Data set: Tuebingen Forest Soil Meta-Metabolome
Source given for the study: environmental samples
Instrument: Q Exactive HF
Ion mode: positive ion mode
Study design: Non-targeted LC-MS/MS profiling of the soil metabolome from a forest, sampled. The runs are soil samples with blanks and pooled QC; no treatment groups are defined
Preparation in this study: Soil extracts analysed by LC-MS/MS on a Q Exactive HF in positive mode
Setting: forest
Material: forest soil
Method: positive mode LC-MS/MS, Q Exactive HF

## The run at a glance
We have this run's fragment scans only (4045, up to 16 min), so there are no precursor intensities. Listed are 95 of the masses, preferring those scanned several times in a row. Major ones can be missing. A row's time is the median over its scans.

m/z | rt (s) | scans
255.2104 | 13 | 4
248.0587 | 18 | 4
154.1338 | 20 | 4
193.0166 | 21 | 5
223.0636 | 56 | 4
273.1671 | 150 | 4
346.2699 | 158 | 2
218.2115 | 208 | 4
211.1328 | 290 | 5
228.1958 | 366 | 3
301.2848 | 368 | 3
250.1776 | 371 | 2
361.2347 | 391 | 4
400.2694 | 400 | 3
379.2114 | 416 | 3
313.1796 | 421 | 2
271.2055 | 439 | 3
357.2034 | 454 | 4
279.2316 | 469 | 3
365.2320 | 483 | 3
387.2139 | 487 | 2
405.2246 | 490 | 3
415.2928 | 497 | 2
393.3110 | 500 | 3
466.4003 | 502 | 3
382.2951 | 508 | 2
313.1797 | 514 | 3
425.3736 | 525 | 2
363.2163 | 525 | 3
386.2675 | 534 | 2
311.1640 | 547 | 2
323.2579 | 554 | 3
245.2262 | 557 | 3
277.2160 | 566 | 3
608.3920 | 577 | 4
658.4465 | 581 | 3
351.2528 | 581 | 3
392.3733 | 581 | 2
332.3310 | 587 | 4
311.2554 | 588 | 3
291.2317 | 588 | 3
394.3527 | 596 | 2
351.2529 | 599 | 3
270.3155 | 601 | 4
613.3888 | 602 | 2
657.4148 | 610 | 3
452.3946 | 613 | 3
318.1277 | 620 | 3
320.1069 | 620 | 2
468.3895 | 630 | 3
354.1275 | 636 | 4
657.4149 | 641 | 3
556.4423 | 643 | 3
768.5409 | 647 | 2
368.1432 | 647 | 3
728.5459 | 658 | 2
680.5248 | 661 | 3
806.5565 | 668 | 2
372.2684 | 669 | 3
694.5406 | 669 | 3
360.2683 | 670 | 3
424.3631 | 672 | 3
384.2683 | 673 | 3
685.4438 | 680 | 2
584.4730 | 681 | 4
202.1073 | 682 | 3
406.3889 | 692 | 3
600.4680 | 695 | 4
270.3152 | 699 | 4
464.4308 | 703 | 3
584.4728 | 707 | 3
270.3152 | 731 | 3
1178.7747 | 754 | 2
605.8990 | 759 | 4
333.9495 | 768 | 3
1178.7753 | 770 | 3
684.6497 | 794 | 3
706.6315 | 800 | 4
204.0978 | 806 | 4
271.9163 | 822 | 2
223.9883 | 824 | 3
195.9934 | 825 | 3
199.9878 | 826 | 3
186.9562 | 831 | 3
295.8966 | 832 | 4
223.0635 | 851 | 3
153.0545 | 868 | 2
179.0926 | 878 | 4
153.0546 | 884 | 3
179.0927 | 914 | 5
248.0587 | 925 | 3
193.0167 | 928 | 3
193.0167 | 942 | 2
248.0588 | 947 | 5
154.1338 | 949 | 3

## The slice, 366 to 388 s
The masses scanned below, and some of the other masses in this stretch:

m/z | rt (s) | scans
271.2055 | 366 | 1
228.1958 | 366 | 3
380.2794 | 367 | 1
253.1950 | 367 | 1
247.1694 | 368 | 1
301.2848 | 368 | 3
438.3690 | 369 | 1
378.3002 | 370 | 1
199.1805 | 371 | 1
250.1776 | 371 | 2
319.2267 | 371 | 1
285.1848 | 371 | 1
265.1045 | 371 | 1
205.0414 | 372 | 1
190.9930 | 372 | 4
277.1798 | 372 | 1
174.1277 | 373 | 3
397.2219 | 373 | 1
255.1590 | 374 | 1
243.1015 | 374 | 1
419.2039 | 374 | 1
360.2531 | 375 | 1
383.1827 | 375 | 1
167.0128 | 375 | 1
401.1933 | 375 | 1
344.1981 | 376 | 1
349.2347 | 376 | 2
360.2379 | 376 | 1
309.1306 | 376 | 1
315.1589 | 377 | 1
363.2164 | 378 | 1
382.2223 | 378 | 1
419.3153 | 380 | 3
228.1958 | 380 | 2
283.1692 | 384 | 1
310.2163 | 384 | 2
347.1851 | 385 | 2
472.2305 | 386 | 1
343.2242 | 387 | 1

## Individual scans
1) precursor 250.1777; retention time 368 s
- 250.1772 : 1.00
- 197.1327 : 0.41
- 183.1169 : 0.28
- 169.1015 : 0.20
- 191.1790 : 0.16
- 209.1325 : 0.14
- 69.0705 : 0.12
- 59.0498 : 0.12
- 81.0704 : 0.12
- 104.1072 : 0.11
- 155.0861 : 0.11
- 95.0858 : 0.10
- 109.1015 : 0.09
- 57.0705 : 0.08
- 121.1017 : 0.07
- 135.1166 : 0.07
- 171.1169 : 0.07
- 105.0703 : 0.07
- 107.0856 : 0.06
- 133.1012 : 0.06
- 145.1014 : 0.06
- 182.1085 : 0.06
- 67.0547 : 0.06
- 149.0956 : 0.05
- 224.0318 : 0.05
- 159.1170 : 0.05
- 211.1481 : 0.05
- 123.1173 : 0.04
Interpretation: The ion is C13H25NNaO2+. This ion alone may not settle the call.

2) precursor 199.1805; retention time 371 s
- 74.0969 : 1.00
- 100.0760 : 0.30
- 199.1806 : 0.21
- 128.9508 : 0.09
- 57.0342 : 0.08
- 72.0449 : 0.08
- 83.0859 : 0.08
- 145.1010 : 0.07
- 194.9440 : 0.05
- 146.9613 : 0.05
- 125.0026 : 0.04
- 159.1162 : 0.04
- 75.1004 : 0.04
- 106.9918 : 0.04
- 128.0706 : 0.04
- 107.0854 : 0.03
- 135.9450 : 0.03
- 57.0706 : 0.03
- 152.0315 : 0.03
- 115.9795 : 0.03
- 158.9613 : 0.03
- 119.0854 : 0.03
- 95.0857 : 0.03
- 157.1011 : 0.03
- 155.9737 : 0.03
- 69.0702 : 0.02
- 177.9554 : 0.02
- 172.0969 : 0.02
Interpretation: Ion C11H23N2O+, likely [M+H]+ of C11H22N2O; structure open. Confidence 0.96. Class: Organic carbonic acids and derivatives.
Peaks: 57.0342 = C3H5O+; 72.0449 = C3H6NO+; 74.0969 = C4H12N+; 83.0859 = C6H11+; 100.0760 = C5H10NO+ loss of C6H13N; 199.1806 = C11H23N2O+ precursor
Candidates for C11H22N2O [M+H]+, with the chance of each: 3-cyclohexyl-1,1-diethylurea, CCN(CC)C(=O)NC1CCCCC1, p=0.45; other, p=0.55

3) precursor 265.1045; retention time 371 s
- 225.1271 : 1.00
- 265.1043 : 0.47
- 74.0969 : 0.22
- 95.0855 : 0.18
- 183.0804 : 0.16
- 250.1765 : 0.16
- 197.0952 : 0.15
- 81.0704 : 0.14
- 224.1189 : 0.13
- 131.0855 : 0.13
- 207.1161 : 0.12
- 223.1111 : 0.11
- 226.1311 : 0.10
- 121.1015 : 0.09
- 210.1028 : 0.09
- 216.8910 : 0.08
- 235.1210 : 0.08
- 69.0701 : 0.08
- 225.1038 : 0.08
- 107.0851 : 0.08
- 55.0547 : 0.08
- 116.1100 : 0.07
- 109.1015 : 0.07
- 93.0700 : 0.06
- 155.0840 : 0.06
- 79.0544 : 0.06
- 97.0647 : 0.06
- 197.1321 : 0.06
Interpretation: Ion formula probably C12H18NaO5+. This ion alone may not settle the call. Some main peaks are unassigned, so the spectrum may be mixed.

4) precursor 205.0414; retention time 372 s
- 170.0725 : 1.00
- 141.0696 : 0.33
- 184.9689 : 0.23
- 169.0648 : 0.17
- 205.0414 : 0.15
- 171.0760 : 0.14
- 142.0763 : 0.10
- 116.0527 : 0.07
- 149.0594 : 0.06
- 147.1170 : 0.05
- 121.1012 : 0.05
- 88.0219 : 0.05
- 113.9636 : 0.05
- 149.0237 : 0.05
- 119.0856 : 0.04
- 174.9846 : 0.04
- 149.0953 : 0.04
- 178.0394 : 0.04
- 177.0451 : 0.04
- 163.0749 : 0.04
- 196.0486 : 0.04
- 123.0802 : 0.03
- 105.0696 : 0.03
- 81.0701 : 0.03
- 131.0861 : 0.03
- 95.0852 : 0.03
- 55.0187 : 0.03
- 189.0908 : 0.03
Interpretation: Ion C12H10ClO+, likely [M+H]+ of C12H9ClO; structure open. Confidence 0.82.
Peaks: 141.0696 = C11H9+ loss of CHClO; 169.0648 = C12H9O+ loss of HCl; 170.0725 = C12H10O+•; 205.0414 = C12H10ClO+ precursor
Candidates for C12H9ClO [M+H]+, with the chance of each: 2-(3-chloroprop-1-ynyl)-7-methyl-1-benzofuran, Cc1cccc2cc(C#CCCl)oc12, p=0.14; 2-chloro-4-phenylphenol, Oc1ccc(-c2ccccc2)cc1Cl, p=0.12; Oc1ccc(-c2ccc(Cl)cc2)cc1, p=0.06; other, p=0.68

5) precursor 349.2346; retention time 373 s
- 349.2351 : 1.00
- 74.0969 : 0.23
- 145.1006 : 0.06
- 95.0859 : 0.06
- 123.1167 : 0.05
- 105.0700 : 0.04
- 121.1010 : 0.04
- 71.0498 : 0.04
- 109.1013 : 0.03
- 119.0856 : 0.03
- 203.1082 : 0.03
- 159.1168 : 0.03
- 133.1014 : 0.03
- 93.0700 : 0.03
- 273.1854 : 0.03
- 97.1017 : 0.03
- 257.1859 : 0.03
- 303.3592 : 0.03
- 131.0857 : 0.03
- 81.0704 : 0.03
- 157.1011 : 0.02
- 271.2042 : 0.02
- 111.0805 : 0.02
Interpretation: Ion formula probably C19H34NaO4+. This ion alone may not settle the call. Confidence 0.82.
Peaks: 71.0498 = C4H7O+; 81.0704 = C6H9+; 93.0700 = C7H9+; 95.0859 = C7H11+; 97.1017 = C7H13+; 105.0700 = C8H9+; 109.1013 = C8H13+; 111.0805 = C7H11O+; 119.0856 = C9H11+; 123.1167 = C9H15+; 131.0857 = C10H11+; 145.1006 = C11H13+; 157.1011 = C12H13+; 159.1168 = C12H15+; 271.2042 = C17H28NaO+ loss of C2H6O3; 349.2351 = C19H34NaO4+ precursor

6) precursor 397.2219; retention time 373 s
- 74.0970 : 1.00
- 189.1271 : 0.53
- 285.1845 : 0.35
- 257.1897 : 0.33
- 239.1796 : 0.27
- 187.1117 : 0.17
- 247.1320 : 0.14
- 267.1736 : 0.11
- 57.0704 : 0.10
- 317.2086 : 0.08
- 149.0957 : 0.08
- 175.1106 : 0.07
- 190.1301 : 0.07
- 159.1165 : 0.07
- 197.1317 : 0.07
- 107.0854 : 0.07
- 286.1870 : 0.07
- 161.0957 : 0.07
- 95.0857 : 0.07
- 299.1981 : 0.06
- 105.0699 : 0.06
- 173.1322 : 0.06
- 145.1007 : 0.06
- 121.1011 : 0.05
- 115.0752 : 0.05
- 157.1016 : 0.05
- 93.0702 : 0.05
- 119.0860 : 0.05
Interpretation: The ion is C21H33O7+. This ion alone may not settle the call. Confidence 0.92.
Peaks: 57.0704 = C4H9+; 93.0702 = C7H9+; 95.0857 = C7H11+; 105.0699 = C8H9+; 107.0854 = C8H11+; 115.0752 = C6H11O2+; 119.0860 = C9H11+; 145.1007 = C11H13+; 149.0957 = C10H13O+; 157.1016 = C12H13+; 159.1165 = C12H15+; 161.0957 = C11H13O+; 173.1322 = C13H17+; 187.1117 = C13H15O+; 189.1271 = C13H17O+; 239.1796 = C18H23+; 257.1897 = C18H25O+; 285.1845 = C19H25O2+

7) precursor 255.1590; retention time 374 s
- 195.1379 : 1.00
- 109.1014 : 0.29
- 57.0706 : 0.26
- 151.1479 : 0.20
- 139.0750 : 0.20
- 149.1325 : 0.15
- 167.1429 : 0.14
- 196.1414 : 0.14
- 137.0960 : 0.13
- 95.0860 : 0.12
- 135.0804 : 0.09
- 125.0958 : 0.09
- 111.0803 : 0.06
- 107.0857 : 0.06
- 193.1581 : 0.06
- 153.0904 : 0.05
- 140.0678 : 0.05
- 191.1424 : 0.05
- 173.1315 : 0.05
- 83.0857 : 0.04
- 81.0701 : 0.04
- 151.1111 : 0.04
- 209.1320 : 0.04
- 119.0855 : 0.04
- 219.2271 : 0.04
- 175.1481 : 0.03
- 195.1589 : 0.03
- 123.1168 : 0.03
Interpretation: Ion C14H23O4+, likely [M+H]+ of C14H22O4; structure open. Confidence 0.89.
Peaks: 57.0706 = C4H9+; 81.0701 = C6H9+; 83.0857 = C6H11+; 95.0860 = C7H11+; 107.0857 = C8H11+; 109.1014 = C8H13+; 111.0803 = C7H11O+; 125.0958 = C8H13O+; 135.0804 = C9H11O+; 137.0960 = C9H13O+; 139.0750 = C8H11O2+; 149.1325 = C11H17+; 151.1111 = C10H15O+; 151.1479 = C11H19+; 153.0904 = C9H13O2+; 167.1429 = C11H19O+ loss of C3H4O3; 191.1424 = C13H19O+ loss of CH2O2 + H2O; 193.1581 = C13H21O+ loss of CH2O3; 195.1379 = C12H19O2+ loss of C2H4O2

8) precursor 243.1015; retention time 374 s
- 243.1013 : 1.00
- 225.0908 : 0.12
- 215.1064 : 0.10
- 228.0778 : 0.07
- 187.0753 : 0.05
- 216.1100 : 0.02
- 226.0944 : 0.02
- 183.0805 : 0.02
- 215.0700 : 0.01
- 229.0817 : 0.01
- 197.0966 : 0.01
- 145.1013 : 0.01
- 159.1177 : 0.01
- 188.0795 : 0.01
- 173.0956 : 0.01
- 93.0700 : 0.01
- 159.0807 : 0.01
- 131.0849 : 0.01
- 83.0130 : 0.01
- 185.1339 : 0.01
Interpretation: The ion is C15H15O3+. Confidence 1.00.
Peaks: 83.0130 = C4H3O2+; 93.0700 = C7H9+; 131.0849 = C10H11+; 145.1013 = C11H13+ loss of C4H2O3; 159.0807 = C11H11O+ loss of C4H4O2; 159.1177 = C12H15+ loss of C3O3; 173.0956 = C12H13O+ loss of C3H2O2; 183.0805 = C13H11O+ loss of C2H4O2; 187.0753 = C12H11O2+ loss of C3H4O; 197.0966 = C14H13O+ loss of CH2O2; 215.0700 = C13H11O3+ loss of C2H4; 215.1064 = C14H15O2+ loss of CO; 225.0908 = C15H13O2+ loss of H2O; 228.0778 = C14H12O3+•; 243.1013 = C15H15O3+ precursor

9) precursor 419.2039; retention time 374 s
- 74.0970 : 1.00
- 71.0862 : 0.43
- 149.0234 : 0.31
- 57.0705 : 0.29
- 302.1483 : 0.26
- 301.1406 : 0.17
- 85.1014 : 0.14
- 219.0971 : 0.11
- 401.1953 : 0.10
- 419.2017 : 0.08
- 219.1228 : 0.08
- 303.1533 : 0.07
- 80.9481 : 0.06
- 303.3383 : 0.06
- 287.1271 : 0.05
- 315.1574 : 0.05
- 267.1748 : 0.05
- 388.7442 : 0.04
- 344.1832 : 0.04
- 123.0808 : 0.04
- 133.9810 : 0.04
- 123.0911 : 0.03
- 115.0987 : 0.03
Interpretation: Ion formula probably C21H32NaO7+. This ion alone may not settle the call. Confidence 0.87.
Peaks: 57.0705 = C4H9+; 71.0862 = C5H11+; 85.1014 = C6H13+; 149.0234 = C8H5O3+; 219.1228 = C10H19O5+; 267.1748 = C19H23O+; 301.1406 = C16H22NaO4+; 302.1483 = C16H23NaO4+•; 315.1574 = C17H24NaO4+; 419.2017 = C21H32NaO7+ precursor

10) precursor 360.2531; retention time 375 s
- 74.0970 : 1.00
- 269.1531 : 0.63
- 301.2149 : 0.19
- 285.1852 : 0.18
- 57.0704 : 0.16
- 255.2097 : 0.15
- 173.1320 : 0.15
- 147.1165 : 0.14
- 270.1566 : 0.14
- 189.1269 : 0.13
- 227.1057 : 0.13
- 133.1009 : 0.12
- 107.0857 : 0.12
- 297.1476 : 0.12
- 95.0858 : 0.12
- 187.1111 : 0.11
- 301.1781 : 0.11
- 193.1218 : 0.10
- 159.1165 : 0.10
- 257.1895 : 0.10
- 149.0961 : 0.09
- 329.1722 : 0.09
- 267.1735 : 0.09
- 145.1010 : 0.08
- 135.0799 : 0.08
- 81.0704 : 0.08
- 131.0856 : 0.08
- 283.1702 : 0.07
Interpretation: Ion formula probably C22H34NO3+. Confidence 0.83.
Peaks: 57.0704 = C4H9+; 74.0970 = C4H12N+; 81.0704 = C6H9+; 95.0858 = C7H11+; 107.0857 = C8H11+; 131.0856 = C10H11+; 135.0799 = C9H11O+; 145.1010 = C11H13+; 147.1165 = C11H15+; 149.0961 = C10H13O+; 159.1165 = C12H15+; 173.1320 = C13H17+; 187.1111 = C13H15O+; 189.1269 = C13H17O+; 193.1218 = C12H17O2+; 257.1895 = C18H25O+; 283.1702 = C19H23O2+; 285.1852 = C19H25O2+ loss of C3H9NO

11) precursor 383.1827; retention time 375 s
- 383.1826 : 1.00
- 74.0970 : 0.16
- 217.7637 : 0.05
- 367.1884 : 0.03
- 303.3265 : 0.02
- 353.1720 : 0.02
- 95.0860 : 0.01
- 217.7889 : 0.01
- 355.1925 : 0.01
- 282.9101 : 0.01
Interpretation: Ion C21H28NaO5+, likely [M+Na]+ of C21H28O5; structure open.

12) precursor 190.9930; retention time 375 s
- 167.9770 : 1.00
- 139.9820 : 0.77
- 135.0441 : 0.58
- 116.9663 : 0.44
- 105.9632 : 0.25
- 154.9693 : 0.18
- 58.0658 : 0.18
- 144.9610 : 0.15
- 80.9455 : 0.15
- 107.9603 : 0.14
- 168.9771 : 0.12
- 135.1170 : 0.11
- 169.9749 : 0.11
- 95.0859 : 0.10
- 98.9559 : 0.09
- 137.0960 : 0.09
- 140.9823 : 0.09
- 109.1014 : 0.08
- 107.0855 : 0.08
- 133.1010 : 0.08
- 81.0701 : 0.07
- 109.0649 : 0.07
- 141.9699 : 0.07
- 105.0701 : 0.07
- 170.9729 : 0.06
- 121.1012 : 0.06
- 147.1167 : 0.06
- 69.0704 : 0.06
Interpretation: Reads as inorganic or metal-containing ion. Confidence 0.80.

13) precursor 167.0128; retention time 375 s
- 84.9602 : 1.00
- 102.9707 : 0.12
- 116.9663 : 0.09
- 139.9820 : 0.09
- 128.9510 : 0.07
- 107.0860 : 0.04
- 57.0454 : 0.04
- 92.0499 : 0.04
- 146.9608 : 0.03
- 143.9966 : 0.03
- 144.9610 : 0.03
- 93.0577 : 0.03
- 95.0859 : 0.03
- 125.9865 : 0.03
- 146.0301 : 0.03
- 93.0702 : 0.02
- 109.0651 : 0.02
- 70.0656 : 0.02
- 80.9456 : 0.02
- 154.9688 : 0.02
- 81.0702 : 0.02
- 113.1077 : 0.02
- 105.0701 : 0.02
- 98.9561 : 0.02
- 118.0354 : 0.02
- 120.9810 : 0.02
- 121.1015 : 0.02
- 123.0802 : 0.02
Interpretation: Reads as inorganic or metal-containing ion. This scan alone may not settle the call. Confidence 0.78.

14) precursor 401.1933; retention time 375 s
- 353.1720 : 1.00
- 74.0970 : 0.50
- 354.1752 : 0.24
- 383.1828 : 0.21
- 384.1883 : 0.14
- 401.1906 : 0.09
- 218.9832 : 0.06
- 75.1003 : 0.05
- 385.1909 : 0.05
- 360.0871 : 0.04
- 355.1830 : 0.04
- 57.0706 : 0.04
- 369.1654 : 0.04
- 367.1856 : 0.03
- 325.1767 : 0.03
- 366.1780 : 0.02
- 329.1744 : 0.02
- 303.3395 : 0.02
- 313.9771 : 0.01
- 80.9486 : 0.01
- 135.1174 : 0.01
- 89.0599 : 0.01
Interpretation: Ion formula probably C21H30NaO6+. Confidence 0.66.
Peaks: 353.1720 = C20H26NaO4+ loss of CH4O2; 383.1828 = C21H28NaO5+ loss of H2O; 401.1906 = C21H30NaO6+ precursor

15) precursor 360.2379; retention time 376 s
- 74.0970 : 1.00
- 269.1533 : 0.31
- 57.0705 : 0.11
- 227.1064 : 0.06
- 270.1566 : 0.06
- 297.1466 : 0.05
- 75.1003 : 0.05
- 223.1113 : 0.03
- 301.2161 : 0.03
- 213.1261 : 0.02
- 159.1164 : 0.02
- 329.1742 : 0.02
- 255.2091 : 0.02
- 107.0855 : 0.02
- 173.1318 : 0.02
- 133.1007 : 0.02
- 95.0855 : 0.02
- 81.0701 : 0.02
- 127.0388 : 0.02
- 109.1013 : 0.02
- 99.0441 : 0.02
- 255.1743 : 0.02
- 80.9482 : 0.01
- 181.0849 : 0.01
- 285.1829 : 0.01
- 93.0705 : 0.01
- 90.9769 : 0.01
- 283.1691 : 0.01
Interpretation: Ion formula probably C18H34NO6+. This scan alone may not settle the call. Confidence 0.75.
Peaks: 57.0705 = C4H9+; 74.0970 = C4H12N+

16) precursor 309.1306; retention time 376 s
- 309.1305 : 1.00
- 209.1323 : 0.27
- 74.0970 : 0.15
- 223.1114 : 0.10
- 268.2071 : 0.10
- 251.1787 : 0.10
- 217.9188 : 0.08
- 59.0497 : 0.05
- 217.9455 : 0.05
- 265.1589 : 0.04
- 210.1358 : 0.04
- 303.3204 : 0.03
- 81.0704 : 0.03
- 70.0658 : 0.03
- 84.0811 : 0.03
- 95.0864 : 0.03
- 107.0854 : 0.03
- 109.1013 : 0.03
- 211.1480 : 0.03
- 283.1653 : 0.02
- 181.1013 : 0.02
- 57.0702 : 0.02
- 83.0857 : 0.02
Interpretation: Ion formula probably C12H17N6O4+. This spectrum alone may not be enough to confirm it.

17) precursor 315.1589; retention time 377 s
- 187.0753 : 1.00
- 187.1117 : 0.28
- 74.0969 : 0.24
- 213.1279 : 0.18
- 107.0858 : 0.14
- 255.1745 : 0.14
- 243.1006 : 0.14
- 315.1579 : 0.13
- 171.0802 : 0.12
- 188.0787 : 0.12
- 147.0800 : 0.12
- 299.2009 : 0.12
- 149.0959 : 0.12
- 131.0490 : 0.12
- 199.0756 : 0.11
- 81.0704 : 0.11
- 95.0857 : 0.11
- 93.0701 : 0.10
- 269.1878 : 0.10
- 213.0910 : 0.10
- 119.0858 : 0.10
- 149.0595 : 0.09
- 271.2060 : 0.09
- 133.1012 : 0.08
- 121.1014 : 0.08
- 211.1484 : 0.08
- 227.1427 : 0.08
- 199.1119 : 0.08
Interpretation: [M+H]+ of C19H22O4; best candidate, uncertain: CC(=O)c1ccc2c(c1)C(=O)CC1C(C)(C(=O)O)CCCC21C. Confidence 0.65.
Peaks: 81.0704 = C6H9+; 93.0701 = C7H9+; 95.0857 = C7H11+; 107.0858 = C8H11+; 119.0858 = C9H11+; 131.0490 = C9H7O+; 147.0800 = C10H11O+; 149.0595 = C9H9O2+; 149.0959 = C10H13O+; 171.0802 = C12H11O+; 187.0753 = C12H11O2+; 187.1117 = C13H15O+; 199.0756 = C13H11O2+; 199.1119 = C14H15O+; 211.1484 = C16H19+; 213.0910 = C14H13O2+; 213.1279 = C15H17O+; 227.1427 = C16H19O+ loss of C3H4O3; 315.1579 = C19H23O4+ precursor
Candidates for C19H22O4 [M+H]+, with the chance of each: CC(=O)c1ccc2c(c1)C(=O)CC1C(C)(C(=O)O)CCCC21C, p=0.65; Cc1cc2c(cc1C(=O)O)C1(C)CCC(=O)C(C)(C)C1CC2=O, p=0.08; Cc1cc2c(cc1C(=O)O)C(=O)CC1C(C)(C)C(=O)CCC21C, p=0.04; other, p=0.23

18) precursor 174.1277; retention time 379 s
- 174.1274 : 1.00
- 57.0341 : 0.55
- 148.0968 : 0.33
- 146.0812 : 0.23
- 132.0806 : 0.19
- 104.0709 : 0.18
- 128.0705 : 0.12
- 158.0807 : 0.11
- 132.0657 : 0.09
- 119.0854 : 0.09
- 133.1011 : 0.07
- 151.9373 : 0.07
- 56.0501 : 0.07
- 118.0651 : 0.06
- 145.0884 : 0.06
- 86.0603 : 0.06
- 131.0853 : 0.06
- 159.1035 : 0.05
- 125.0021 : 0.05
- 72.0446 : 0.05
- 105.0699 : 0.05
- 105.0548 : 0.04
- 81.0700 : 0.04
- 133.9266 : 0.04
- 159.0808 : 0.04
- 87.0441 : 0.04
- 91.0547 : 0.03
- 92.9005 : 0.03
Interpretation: Ion formula probably C12H16N+. Some main peaks are unassigned, so the spectrum may be mixed.

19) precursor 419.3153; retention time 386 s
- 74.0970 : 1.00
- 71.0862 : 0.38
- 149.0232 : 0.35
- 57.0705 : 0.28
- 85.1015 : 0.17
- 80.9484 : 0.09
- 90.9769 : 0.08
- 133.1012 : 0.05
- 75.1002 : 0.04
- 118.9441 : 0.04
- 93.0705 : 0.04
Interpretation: The ion is C26H43O4+. Confidence 1.00. Class: Benzene and substituted derivatives.
Peaks: 57.0705 = C4H9+; 71.0862 = C5H11+; 85.1015 = C6H13+; 149.0232 = C8H5O3+

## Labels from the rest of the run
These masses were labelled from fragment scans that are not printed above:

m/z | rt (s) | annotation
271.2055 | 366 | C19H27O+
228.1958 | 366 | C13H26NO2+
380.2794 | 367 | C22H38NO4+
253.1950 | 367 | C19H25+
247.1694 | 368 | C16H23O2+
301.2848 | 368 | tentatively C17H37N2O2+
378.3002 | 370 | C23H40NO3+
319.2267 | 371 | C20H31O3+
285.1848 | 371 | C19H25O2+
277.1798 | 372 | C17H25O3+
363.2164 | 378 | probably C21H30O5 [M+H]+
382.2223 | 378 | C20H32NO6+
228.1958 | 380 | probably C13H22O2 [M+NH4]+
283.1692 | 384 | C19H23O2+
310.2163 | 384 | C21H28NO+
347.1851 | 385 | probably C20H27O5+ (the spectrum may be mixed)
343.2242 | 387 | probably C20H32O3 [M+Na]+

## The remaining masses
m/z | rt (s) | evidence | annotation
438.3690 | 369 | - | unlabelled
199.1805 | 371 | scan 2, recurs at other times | probably C11H22N2O [M+H]+ (perhaps background, or a peak's tail)
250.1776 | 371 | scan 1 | probably C13H25NNaO2+
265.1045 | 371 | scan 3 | tentatively C12H18NaO5+ (the spectrum may be mixed)
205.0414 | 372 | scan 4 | probably C12H9ClO [M+H]+
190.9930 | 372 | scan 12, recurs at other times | probably an inorganic or metal-containing ion (perhaps background, or a peak's tail)
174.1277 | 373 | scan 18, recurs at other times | tentatively C12H16N+ (the spectrum may be mixed) (perhaps background, or a peak's tail)
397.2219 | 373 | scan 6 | probably C21H33O7+
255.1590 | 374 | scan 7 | probably C14H22O4 [M+H]+
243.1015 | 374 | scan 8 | C15H15O3+
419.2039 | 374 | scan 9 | tentatively C21H32NaO7+
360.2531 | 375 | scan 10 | tentatively C22H34NO3+
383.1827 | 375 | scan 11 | probably C21H28O5 [M+Na]+
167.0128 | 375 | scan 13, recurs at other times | probably an inorganic or metal-containing ion (perhaps background, or a peak's tail)
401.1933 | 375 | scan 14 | tentatively C21H30NaO6+
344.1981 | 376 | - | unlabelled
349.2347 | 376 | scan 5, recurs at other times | tentatively C19H34NaO4+ (perhaps background, or a peak's tail)
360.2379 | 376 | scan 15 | tentatively C18H34NO6+
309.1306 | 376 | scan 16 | tentatively C12H17N6O4+
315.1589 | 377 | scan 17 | tentatively CC(=O)c1ccc2c(c1)C(=O)CC1C(C)(C(=O)O)CCCC21C, C19H22O4 [M+H]+
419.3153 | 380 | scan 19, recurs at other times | C26H43O4+ (perhaps background, or a peak's tail)
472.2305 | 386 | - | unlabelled